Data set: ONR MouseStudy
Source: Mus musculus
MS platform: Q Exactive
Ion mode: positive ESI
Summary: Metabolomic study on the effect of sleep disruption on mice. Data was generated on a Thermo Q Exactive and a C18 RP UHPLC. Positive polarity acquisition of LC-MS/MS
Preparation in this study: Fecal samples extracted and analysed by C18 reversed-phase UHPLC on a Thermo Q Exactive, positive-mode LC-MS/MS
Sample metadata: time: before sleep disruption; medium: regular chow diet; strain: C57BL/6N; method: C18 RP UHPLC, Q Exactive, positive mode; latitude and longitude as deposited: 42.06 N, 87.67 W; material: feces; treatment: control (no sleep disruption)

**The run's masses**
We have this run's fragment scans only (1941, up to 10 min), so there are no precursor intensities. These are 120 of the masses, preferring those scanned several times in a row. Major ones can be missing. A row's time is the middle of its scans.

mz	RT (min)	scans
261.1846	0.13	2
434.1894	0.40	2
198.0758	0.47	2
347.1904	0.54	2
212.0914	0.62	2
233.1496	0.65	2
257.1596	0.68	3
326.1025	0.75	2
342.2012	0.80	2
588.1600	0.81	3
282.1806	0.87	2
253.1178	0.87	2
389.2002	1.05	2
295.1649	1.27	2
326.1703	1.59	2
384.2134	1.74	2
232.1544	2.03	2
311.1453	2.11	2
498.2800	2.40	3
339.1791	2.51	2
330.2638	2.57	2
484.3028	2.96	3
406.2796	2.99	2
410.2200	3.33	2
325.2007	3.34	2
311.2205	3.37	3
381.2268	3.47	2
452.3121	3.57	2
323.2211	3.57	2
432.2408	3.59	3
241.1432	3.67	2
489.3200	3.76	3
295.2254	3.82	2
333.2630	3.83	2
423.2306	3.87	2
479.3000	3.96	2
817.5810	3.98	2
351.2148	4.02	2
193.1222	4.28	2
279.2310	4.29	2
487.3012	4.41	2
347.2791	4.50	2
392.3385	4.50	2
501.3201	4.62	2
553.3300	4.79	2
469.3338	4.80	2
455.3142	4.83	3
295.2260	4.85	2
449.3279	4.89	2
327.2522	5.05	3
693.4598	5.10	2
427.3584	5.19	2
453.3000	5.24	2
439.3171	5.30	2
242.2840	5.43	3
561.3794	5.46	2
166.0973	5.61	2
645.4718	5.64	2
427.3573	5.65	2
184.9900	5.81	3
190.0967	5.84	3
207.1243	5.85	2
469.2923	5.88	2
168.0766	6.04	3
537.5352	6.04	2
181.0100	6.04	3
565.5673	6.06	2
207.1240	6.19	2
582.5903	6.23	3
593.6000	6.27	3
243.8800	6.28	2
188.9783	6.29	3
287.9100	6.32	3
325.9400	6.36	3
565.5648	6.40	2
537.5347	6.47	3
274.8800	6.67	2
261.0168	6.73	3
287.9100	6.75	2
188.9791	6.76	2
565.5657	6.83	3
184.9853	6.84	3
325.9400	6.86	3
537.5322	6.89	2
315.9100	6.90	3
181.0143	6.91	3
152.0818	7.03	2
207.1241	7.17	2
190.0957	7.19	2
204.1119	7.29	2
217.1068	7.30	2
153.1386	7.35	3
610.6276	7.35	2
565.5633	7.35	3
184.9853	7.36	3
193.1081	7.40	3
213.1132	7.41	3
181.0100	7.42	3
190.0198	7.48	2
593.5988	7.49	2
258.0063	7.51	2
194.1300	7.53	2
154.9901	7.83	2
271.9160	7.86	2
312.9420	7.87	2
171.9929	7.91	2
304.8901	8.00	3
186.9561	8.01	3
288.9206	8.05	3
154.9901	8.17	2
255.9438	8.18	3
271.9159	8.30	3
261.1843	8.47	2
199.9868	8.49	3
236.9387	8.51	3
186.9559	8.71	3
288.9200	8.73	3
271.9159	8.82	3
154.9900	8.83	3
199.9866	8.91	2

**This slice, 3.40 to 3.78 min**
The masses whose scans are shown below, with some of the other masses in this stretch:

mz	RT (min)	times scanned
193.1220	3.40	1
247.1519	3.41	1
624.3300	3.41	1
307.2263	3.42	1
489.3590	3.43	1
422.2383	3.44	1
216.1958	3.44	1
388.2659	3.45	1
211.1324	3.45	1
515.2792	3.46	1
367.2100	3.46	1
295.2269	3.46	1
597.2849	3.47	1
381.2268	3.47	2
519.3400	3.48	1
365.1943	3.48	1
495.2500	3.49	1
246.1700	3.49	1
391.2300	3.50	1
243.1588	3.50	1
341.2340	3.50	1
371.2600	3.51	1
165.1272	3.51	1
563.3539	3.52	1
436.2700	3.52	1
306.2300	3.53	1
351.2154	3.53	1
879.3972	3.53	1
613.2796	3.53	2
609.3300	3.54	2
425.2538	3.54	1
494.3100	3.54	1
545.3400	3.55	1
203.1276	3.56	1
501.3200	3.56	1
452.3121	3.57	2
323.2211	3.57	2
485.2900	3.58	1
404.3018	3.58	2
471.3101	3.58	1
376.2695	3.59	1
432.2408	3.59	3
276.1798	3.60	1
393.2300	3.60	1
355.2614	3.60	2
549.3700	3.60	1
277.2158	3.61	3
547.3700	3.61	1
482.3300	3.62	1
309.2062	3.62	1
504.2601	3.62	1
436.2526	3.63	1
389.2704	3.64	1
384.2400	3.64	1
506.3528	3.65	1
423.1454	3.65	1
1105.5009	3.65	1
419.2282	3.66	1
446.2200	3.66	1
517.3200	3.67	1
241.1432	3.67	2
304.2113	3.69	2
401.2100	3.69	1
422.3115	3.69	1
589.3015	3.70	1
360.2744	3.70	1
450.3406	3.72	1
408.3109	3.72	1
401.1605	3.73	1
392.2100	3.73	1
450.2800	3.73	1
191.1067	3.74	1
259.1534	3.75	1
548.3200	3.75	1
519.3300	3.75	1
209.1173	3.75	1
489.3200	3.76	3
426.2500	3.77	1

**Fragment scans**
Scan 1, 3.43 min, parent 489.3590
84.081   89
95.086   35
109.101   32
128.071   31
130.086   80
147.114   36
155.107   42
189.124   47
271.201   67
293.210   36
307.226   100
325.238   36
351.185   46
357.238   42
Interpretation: Small ions: 109.101 C8H13+, 95.086 C7H11+, 84.081 C5H10N+. Often a marker: 84.081 (lysine or pipecolate immonium); isomers are possible.

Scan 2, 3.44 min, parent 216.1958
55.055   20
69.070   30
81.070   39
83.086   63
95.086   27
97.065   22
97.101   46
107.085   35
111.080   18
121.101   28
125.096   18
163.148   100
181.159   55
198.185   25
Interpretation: The ion is C12H26NO2+. Estimated probability 1.00.
Peaks:
55.055: C4H7+
69.070: C5H9+
81.070: C6H9+
83.086: C6H11+
95.086: C7H11+
97.065: C6H9O+
97.101: C7H13+
107.085: C8H11+
111.080: C7H11O+
163.148: C12H19+ (loss of 2 H2O + NH3)
181.159: C12H21O+ (loss of H2O + NH3)
198.185: C12H24NO+ (loss of H2O)

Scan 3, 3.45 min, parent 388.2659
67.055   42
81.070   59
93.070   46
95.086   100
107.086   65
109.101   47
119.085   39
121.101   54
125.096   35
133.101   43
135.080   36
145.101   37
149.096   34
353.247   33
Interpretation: The ion is C20H38NO6+. Estimated probability 0.97.
Peaks:
67.055: C5H7+
81.070: C6H9+
93.070: C7H9+
95.086: C7H11+
107.086: C8H11+
109.101: C8H13+
119.085: C9H11+
125.096: C8H13O+
135.080: C9H11O+
145.101: C11H13+
149.096: C10H13O+

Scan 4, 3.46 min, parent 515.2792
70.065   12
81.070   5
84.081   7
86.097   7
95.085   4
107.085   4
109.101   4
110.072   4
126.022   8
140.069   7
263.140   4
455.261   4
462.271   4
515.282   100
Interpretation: Neutral losses: C2H4O2 to 455.261. Small ions: 109.101 C8H13+, 107.085 C8H11+, 95.085 C7H11+, 86.097 C5H12N+, 84.081 C5H10N+, 81.070 C6H9+, 70.065 C4H8N+. Often a marker: 86.097 (leucine or isoleucine immonium), 84.081 (lysine or pipecolate immonium), 70.065 (proline immonium); isomers are possible.

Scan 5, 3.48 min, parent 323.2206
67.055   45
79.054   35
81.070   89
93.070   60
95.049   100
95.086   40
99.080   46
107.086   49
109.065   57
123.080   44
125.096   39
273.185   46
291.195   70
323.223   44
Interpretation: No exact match. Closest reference: FA 18:3;O2 ([M+H-H2O]+ 293.2111), shifted by +30.0106 (+CH2O). 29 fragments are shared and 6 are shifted. That gives C19H31O4+. The formula is firmer than the structure.
Peaks:
67.055: C5H7+
79.054: C6H7+
81.070: C6H9+
93.070: C7H9+
95.049: C6H7O+
95.086: C7H11+
99.080: C6H11O+
107.086: C8H11+
109.065: C7H9O+
123.080: C8H11O+
125.096: C8H13O+
323.223: C19H31O4+ precursor

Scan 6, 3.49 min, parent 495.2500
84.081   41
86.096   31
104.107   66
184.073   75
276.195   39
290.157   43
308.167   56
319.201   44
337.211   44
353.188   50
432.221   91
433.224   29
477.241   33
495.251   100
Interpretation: Ranked ion formulas (unconfirmed): C23H40N2NaO6S+ 0.18. Neutral losses: H2O to 477.241. Small ions: 104.107 C5H14NO+, 86.096 C5H12N+, 84.081 C5H10N+. Often a marker: 104.107 (choline), 84.081 (lysine or pipecolate immonium); isomers are possible.

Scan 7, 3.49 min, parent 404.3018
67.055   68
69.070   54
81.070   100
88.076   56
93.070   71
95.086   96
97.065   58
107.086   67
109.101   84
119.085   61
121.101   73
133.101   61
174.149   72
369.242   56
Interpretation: Best ion formula, uncertain: C21H42NO6+. This scan alone may not settle the call. Estimated probability 0.73.
Peaks:
67.055: C5H7+
69.070: C5H9+
81.070: C6H9+
93.070: C7H9+
95.086: C7H11+
97.065: C6H9O+
107.086: C8H11+
109.101: C8H13+
119.085: C9H11+
174.149: C9H20NO2+

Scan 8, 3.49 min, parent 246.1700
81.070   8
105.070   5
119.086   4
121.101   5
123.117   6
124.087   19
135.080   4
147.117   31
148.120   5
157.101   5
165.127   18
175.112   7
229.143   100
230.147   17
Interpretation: The ion is C12H24NO4+. Estimated probability 1.00.
Peaks:
81.070: C6H9+
105.070: C8H9+
119.086: C9H11+
123.117: C9H15+
135.080: C9H11O+
147.117: C11H15+
157.101: C12H13+
165.127: C11H17O+
175.112: C12H15O+
229.143: C12H21O4+ (loss of NH3)

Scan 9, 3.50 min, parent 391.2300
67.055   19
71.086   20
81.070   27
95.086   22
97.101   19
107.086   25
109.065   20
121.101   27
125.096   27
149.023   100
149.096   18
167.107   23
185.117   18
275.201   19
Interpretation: Best ion formula, uncertain: C15H31N6O6+. The call may need more than this one scan. Estimated probability 0.56.
Peaks:
67.055: C5H7+
71.086: C5H11+
81.070: C6H9+
95.086: C7H11+
97.101: C7H13+
107.086: C8H11+
109.065: C7H9O+
125.096: C8H13O+
149.023: C8H5O3+
149.096: C10H13O+
167.107: C10H15O2+
185.117: C10H17O3+
Chance of each structure for C15H30N6O6 [M+H]+:
Hexa(methoxymethyl)melamine, COCN(COC)c1nc(N(COC)COC)nc(N(COC)COC)n1 (0.23)
something else (0.77)

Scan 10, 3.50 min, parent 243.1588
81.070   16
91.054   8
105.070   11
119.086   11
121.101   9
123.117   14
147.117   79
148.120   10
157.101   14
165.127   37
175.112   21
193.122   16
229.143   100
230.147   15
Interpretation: A weak lead: FA 12:2;O2 methyl ester, C13H22O4, [M+H]+. Estimated probability 0.54.
Peaks:
81.070: C6H9+
91.054: C7H7+
105.070: C8H9+
119.086: C9H11+
123.117: C9H15+
147.117: C11H15+
157.101: C12H13+
165.127: C11H17O+ (loss of C2H6O3)
175.112: C12H15O+
193.122: C12H17O2+
229.143: C12H21O4+ (loss of CH2)

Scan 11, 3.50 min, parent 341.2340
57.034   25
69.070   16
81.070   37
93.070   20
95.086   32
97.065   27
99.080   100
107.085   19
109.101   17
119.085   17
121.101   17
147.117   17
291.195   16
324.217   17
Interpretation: Small ions: 147.117 C11H15+, 119.085 C9H11+, 109.101 C8H13+, 107.085 C8H11+, 95.086 C7H11+, 93.070 C7H9+, 81.070 C6H9+, 69.070 C5H9+, 57.034 C3H5O+.

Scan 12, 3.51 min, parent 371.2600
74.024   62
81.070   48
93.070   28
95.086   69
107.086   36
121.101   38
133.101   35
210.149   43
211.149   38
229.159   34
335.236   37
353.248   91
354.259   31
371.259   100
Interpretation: C24H35O3+; most likely C24H38O5 as [M+H-2H2O]+. No structure assigned. Estimated probability 0.71. Class: Steroids and steroid derivatives.
Peaks:
81.070: C6H9+
93.070: C7H9+
95.086: C7H11+
107.086: C8H11+
211.149: C16H19+
229.159: C16H21O+
335.236: C24H31O+ (loss of 2 H2O)
353.248: C24H33O2+ (loss of H2O)
371.259: C24H35O3+ precursor

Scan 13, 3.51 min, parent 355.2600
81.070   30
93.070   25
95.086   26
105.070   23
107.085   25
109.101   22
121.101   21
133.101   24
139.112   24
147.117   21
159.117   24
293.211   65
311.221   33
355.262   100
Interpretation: Ranked ion formulas (unconfirmed): C19H35N2O4+ 0.34. Small ions: 159.117 C12H15+, 147.117 C11H15+, 109.101 C8H13+, 107.085 C8H11+, 105.070 C8H9+, 95.086 C7H11+, 93.070 C7H9+, 81.070 C6H9+.

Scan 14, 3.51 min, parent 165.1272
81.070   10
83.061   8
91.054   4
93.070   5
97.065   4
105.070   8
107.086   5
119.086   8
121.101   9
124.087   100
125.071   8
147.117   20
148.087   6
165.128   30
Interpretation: The ion is C11H17O+. May be an in-source fragment. Estimated probability 1.00.
Peaks:
81.070: C6H9+ (loss of C5H8O)
91.054: C7H7+ (loss of C4H10O)
93.070: C7H9+ (loss of C4H8O)
97.065: C6H9O+ (loss of C5H8)
105.070: C8H9+ (loss of C3H8O)
107.086: C8H11+ (loss of C3H6O)
119.086: C9H11+ (loss of C2H6O)
147.117: C11H15+ (loss of H2O)
165.128: C11H17O+ precursor

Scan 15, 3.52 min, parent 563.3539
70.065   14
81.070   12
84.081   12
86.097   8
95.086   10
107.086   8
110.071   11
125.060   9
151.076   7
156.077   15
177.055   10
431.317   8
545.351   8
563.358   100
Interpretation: Ranked ion formulas (unconfirmed): C27H51N2O10+ 0.14. Small ions: 107.086 C8H11+, 95.086 C7H11+, 86.097 C5H12N+, 84.081 C5H10N+, 81.070 C6H9+, 70.065 C4H8N+. Often a marker: 86.097 (leucine or isoleucine immonium), 84.081 (lysine or pipecolate immonium), 70.065 (proline immonium); isomers are possible.

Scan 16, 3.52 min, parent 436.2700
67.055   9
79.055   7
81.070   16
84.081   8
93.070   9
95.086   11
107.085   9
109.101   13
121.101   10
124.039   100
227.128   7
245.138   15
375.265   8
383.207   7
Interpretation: Ranked ion formulas (unconfirmed): C24H38NO6+ 0.48. Small ions: 109.101 C8H13+, 107.085 C8H11+, 95.086 C7H11+, 93.070 C7H9+, 84.081 C5H10N+, 81.070 C6H9+, 79.055 C6H7+, 67.055 C5H7+.

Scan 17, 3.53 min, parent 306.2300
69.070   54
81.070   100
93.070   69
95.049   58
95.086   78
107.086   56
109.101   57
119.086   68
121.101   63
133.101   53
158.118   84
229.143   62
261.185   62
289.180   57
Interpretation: Best ion formula, uncertain: C15H32NO5+. The call may need more than this one scan. Estimated probability 0.51.
Peaks:
69.070: C5H9+
81.070: C6H9+
93.070: C7H9+
95.049: C6H7O+
95.086: C7H11+
107.086: C8H11+
109.101: C8H13+
119.086: C9H11+
158.118: C8H16NO2+
229.143: C12H21O4+

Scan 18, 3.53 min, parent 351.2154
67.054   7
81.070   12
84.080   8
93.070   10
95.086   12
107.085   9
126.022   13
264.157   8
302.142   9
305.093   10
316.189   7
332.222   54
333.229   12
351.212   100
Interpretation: Small ions: 107.085 C8H11+, 95.086 C7H11+, 93.070 C7H9+, 84.080 C5H10N+, 81.070 C6H9+, 67.054 C5H7+. Often a marker: 84.080 (lysine or pipecolate immonium); isomers are possible.

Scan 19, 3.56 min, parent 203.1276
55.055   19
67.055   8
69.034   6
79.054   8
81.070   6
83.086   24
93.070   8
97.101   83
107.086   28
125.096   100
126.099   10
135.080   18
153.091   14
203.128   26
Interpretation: The ion is C10H19O4+. Estimated probability 1.00.
Peaks:
55.055: C4H7+
67.055: C5H7+
69.034: C4H5O+
79.054: C6H7+
81.070: C6H9+
83.086: C6H11+
93.070: C7H9+
97.101: C7H13+
107.086: C8H11+
125.096: C8H13O+ (loss of C2H6O3)
135.080: C9H11O+
153.091: C9H13O2+
203.128: C10H19O4+ precursor

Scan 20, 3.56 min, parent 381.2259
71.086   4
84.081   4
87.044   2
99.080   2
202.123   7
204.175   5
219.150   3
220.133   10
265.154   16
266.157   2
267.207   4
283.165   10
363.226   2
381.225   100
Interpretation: Small ions: 87.044 C4H7O2+, 84.081 C5H10N+, 71.086 C5H11+. Often a marker: 84.081 (lysine or pipecolate immonium); isomers are possible.

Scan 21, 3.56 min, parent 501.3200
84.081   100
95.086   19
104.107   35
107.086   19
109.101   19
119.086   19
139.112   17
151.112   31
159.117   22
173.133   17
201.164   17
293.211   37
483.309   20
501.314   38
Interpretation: Ranked ion formulas (unconfirmed): C25H45N2O8+ 0.24. Neutral losses: H2O to 483.309. Small ions: 173.133 C13H17+, 159.117 C12H15+, 119.086 C9H11+, 109.101 C8H13+, 107.086 C8H11+, 104.107 C5H14NO+, 95.086 C7H11+, 84.081 C5H10N+. Often a marker: 104.107 (choline), 84.081 (lysine or pipecolate immonium); isomers are possible.

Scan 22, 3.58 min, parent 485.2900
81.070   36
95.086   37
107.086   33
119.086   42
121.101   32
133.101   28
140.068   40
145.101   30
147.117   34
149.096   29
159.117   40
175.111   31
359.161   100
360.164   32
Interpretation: Small ions: 159.117 C12H15+, 147.117 C11H15+, 145.101 C11H13+, 119.086 C9H11+, 107.086 C8H11+, 95.086 C7H11+, 81.070 C6H9+.

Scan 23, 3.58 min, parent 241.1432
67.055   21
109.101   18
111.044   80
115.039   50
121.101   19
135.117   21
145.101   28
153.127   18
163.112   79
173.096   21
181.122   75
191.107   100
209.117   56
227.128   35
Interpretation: C13H21O4+; most likely C13H20O4 as [M+H]+. No structure assigned. Estimated probability 0.70.
Peaks:
67.055: C5H7+
109.101: C8H13+
111.044: C6H7O2+
115.039: C5H7O3+
135.117: C10H15+
145.101: C11H13+
153.127: C10H17O+ (loss of C3H4O3)
163.112: C11H15O+ (loss of C2H6O3)
173.096: C12H13O+
181.122: C11H17O2+ (loss of C2H4O2)
191.107: C12H15O2+
209.117: C12H17O3+ (loss of CH4O)
227.128: C12H19O4+ (loss of CH2)
Chance of each structure for C13H20O4 [M+H]+:
methyl 7-(3-hydroxy-5-oxocyclopenten-1-yl)heptanoate, COC(=O)CCCCCCC1=CC(O)CC1=O (0.09)
methyl 7-(2,5-dioxocyclopentyl)heptanoate, COC(=O)CCCCCCC1C(=O)CCC1=O (0.09)
methyl 7-(2-methyl-5-oxo-2H-furan-4-yl)heptanoate, COC(=O)CCCCCCC1=CC(C)OC1=O (0.04)
methyl 7-(4-hydroxy-5-oxocyclopenten-1-yl)heptanoate, COC(=O)CCCCCCC1=CCC(O)C1=O (0.04)
something else (0.74)

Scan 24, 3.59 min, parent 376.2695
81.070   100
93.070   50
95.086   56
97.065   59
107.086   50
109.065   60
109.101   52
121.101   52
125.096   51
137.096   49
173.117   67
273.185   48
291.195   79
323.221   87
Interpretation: C19H38NO6+; most likely C19H34O6 as [M+NH4]+. No structure assigned. Estimated probability 0.96.
Peaks:
81.070: C6H9+
93.070: C7H9+
95.086: C7H11+
97.065: C6H9O+
107.086: C8H11+
109.065: C7H9O+
109.101: C8H13+
125.096: C8H13O+
137.096: C9H13O+
173.117: C9H17O3+
273.185: C18H25O2+
291.195: C18H27O3+
323.221: C19H31O4+ (loss of 2 H2O + NH3)

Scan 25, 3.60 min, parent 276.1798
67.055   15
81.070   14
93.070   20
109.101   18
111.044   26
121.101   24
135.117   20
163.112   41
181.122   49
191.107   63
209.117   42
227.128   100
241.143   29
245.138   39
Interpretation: The ion is C13H26NO5+. Estimated probability 1.00.
Peaks:
67.055: C5H7+
81.070: C6H9+
93.070: C7H9+
109.101: C8H13+
111.044: C6H7O2+
135.117: C10H15+
163.112: C11H15O+
181.122: C11H17O2+
191.107: C12H15O2+
209.117: C12H17O3+
227.128: C12H19O4+
241.143: C13H21O4+ (loss of H2O + NH3)
245.138: C12H21O5+ (loss of CH5N)

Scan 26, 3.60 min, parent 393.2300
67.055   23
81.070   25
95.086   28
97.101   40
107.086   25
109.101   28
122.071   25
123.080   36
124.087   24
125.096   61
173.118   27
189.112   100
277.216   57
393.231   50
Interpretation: Small ions: 109.101 C8H13+, 107.086 C8H11+, 97.101 C7H13+, 95.086 C7H11+, 81.070 C6H9+, 67.055 C5H7+.

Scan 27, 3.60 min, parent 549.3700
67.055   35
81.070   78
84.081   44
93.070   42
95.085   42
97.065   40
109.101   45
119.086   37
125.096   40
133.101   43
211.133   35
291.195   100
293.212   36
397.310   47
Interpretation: Ranked ion formulas (unconfirmed): C31H53N2O4S+ 0.10. Small ions: 119.086 C9H11+, 109.101 C8H13+, 95.085 C7H11+, 93.070 C7H9+, 84.081 C5H10N+, 81.070 C6H9+, 67.055 C5H7+. Often a marker: 84.081 (lysine or pipecolate immonium); isomers are possible.

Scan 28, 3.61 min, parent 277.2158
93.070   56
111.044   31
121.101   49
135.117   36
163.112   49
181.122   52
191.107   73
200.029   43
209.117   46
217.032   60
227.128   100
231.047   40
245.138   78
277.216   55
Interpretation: The ion is C18H29O2+. Estimated probability 1.00.
Peaks:
93.070: C7H9+
111.044: C6H7O2+
135.117: C10H15+
163.112: C11H15O+
181.122: C11H17O2+ (loss of C7H12)
191.107: C12H15O2+ (loss of C6H14)
277.216: C18H29O2+ precursor

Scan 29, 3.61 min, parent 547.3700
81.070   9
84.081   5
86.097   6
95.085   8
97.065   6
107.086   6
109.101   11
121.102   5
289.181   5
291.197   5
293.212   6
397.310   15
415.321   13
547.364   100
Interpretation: Small ions: 109.101 C8H13+, 107.086 C8H11+, 95.085 C7H11+, 86.097 C5H12N+, 84.081 C5H10N+, 81.070 C6H9+. Often a marker: 86.097 (leucine or isoleucine immonium), 84.081 (lysine or pipecolate immonium); isomers are possible.

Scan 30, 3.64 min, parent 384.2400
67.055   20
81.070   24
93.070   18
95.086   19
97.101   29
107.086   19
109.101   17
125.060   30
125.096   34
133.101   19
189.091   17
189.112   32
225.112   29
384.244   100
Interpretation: Ranked ion formulas (unconfirmed): C20H34NO6+ 0.24. Small ions: 109.101 C8H13+, 107.086 C8H11+, 97.101 C7H13+, 95.086 C7H11+, 93.070 C7H9+, 81.070 C6H9+, 67.055 C5H7+.

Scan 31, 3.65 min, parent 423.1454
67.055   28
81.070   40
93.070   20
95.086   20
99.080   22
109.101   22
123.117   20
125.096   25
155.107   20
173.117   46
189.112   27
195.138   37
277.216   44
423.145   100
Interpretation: Small ions: 123.117 C9H15+, 109.101 C8H13+, 95.086 C7H11+, 93.070 C7H9+, 81.070 C6H9+, 67.055 C5H7+.

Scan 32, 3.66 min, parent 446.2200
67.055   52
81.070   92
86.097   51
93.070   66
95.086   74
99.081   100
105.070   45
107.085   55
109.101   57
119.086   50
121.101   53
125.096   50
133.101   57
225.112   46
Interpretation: Best ion formula, uncertain: C21H36NO7S+. This ion alone may not settle the call. Estimated probability 0.87.
Peaks:
67.055: C5H7+
81.070: C6H9+
86.097: C5H12N+
93.070: C7H9+
95.086: C7H11+
99.081: C6H11O+
105.070: C8H9+
107.085: C8H11+
109.101: C8H13+
119.086: C9H11+
125.096: C8H13O+
225.112: C12H17O4+

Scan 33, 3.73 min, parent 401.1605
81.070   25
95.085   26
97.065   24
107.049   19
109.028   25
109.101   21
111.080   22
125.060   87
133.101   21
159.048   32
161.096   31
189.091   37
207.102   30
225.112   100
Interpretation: Small ions: 109.101 C8H13+, 95.085 C7H11+, 81.070 C6H9+.

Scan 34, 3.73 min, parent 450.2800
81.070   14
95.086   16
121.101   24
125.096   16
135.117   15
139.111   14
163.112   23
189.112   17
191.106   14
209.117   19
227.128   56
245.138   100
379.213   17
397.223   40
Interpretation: Small ions: 135.117 C10H15+, 95.086 C7H11+, 81.070 C6H9+.

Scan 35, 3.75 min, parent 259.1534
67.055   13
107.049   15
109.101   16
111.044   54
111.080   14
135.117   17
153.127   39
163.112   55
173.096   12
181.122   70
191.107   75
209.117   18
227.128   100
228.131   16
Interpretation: C13H23O5+; most likely C13H22O5 as [M+H]+. No structure assigned. Estimated probability 0.99.
Peaks:
67.055: C5H7+
107.049: C7H7O+
109.101: C8H13+
111.044: C6H7O2+
111.080: C7H11O+
135.117: C10H15+
153.127: C10H17O+
163.112: C11H15O+
173.096: C12H13O+
181.122: C11H17O2+ (loss of C2H6O3)
191.107: C12H15O2+
209.117: C12H17O3+
227.128: C12H19O4+ (loss of CH4O)

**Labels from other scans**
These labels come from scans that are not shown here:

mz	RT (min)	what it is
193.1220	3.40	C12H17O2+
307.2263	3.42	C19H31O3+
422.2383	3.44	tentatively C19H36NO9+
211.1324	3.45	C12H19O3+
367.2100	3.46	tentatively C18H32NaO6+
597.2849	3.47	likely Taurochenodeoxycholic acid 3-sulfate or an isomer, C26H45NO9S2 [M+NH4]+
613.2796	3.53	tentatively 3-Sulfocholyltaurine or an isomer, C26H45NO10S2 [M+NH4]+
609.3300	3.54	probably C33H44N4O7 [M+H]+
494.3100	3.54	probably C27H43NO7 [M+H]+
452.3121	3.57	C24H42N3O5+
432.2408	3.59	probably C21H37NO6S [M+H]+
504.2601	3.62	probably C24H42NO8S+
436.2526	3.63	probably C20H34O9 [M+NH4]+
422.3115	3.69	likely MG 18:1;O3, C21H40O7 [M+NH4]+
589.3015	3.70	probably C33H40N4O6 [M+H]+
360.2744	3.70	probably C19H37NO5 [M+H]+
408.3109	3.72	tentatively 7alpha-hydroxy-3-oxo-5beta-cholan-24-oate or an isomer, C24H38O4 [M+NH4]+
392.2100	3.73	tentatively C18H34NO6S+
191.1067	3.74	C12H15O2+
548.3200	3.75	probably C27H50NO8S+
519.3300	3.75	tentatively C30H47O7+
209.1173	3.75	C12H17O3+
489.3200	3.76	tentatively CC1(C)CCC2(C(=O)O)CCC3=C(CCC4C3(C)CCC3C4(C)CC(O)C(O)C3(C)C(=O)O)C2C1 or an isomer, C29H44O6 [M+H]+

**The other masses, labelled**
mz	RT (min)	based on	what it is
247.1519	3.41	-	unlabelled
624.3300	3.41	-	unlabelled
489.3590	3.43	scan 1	unlabelled
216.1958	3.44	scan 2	C12H26NO2+
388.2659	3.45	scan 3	C20H38NO6+
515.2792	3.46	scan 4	unlabelled
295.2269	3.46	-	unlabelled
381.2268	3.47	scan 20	unlabelled
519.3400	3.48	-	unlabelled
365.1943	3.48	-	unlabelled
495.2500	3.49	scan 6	unlabelled
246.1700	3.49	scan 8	C12H24NO4+
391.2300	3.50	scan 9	tentatively C15H31N6O6+
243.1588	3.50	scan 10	tentatively FA 12:2;O2 methyl ester, C13H22O4 [M+H]+
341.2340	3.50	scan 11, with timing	probably [M+H-H2O]+ of the molecule that gives 376.2695 (C19H34O6)
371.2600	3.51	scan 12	probably C24H38O5 [M+H-2H2O]+
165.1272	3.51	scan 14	C11H17O+
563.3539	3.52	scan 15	unlabelled
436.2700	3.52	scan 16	unlabelled
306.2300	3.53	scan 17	tentatively C15H32NO5+
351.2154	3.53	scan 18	unlabelled
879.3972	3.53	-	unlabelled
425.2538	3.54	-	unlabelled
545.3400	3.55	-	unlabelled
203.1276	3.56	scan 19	C10H19O4+
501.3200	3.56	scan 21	unlabelled
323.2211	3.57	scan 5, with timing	probably [M+H-2H2O]+ of the molecule that gives 376.2695 (C19H34O6)
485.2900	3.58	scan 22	unlabelled
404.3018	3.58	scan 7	tentatively C21H42NO6+
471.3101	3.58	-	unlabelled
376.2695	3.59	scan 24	probably C19H34O6 [M+NH4]+
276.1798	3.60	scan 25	C13H26NO5+
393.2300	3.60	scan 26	unlabelled
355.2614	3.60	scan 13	unlabelled
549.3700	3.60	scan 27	unlabelled
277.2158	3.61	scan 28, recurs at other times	C18H29O2+ (perhaps background, or a peak's tail)
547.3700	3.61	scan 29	unlabelled
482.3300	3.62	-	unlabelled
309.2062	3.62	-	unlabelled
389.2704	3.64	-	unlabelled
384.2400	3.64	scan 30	unlabelled
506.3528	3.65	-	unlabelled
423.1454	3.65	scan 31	unlabelled
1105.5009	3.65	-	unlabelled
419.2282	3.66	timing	probably [M+H]+ of the molecule that gives 436.2526 (C20H34O9)
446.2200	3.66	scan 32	tentatively C21H36NO7S+
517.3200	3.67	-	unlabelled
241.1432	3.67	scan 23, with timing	probably [M+H-H2O]+ of the molecule that gives 259.1534 (C13H22O5)
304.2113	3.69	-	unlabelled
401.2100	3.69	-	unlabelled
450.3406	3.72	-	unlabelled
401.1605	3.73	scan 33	unlabelled
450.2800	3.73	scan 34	unlabelled
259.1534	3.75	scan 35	probably C13H22O5 [M+H]+
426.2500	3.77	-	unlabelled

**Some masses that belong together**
- At 3.59 min, 3 masses probably come from one molecule, C19H34O6: 376.2695 [M+NH4]+, 341.2340 [M+H-H2O]+ and 323.2211 [M+H-2H2O]+.
- At 3.63 min, 2 masses probably come from one molecule, C20H34O9: 436.2526 [M+NH4]+ and 419.2282 [M+H]+.
- At 3.75 min, 2 masses probably come from one molecule, C13H22O5: 259.1534 [M+H]+ and 241.1432 [M+H-H2O]+.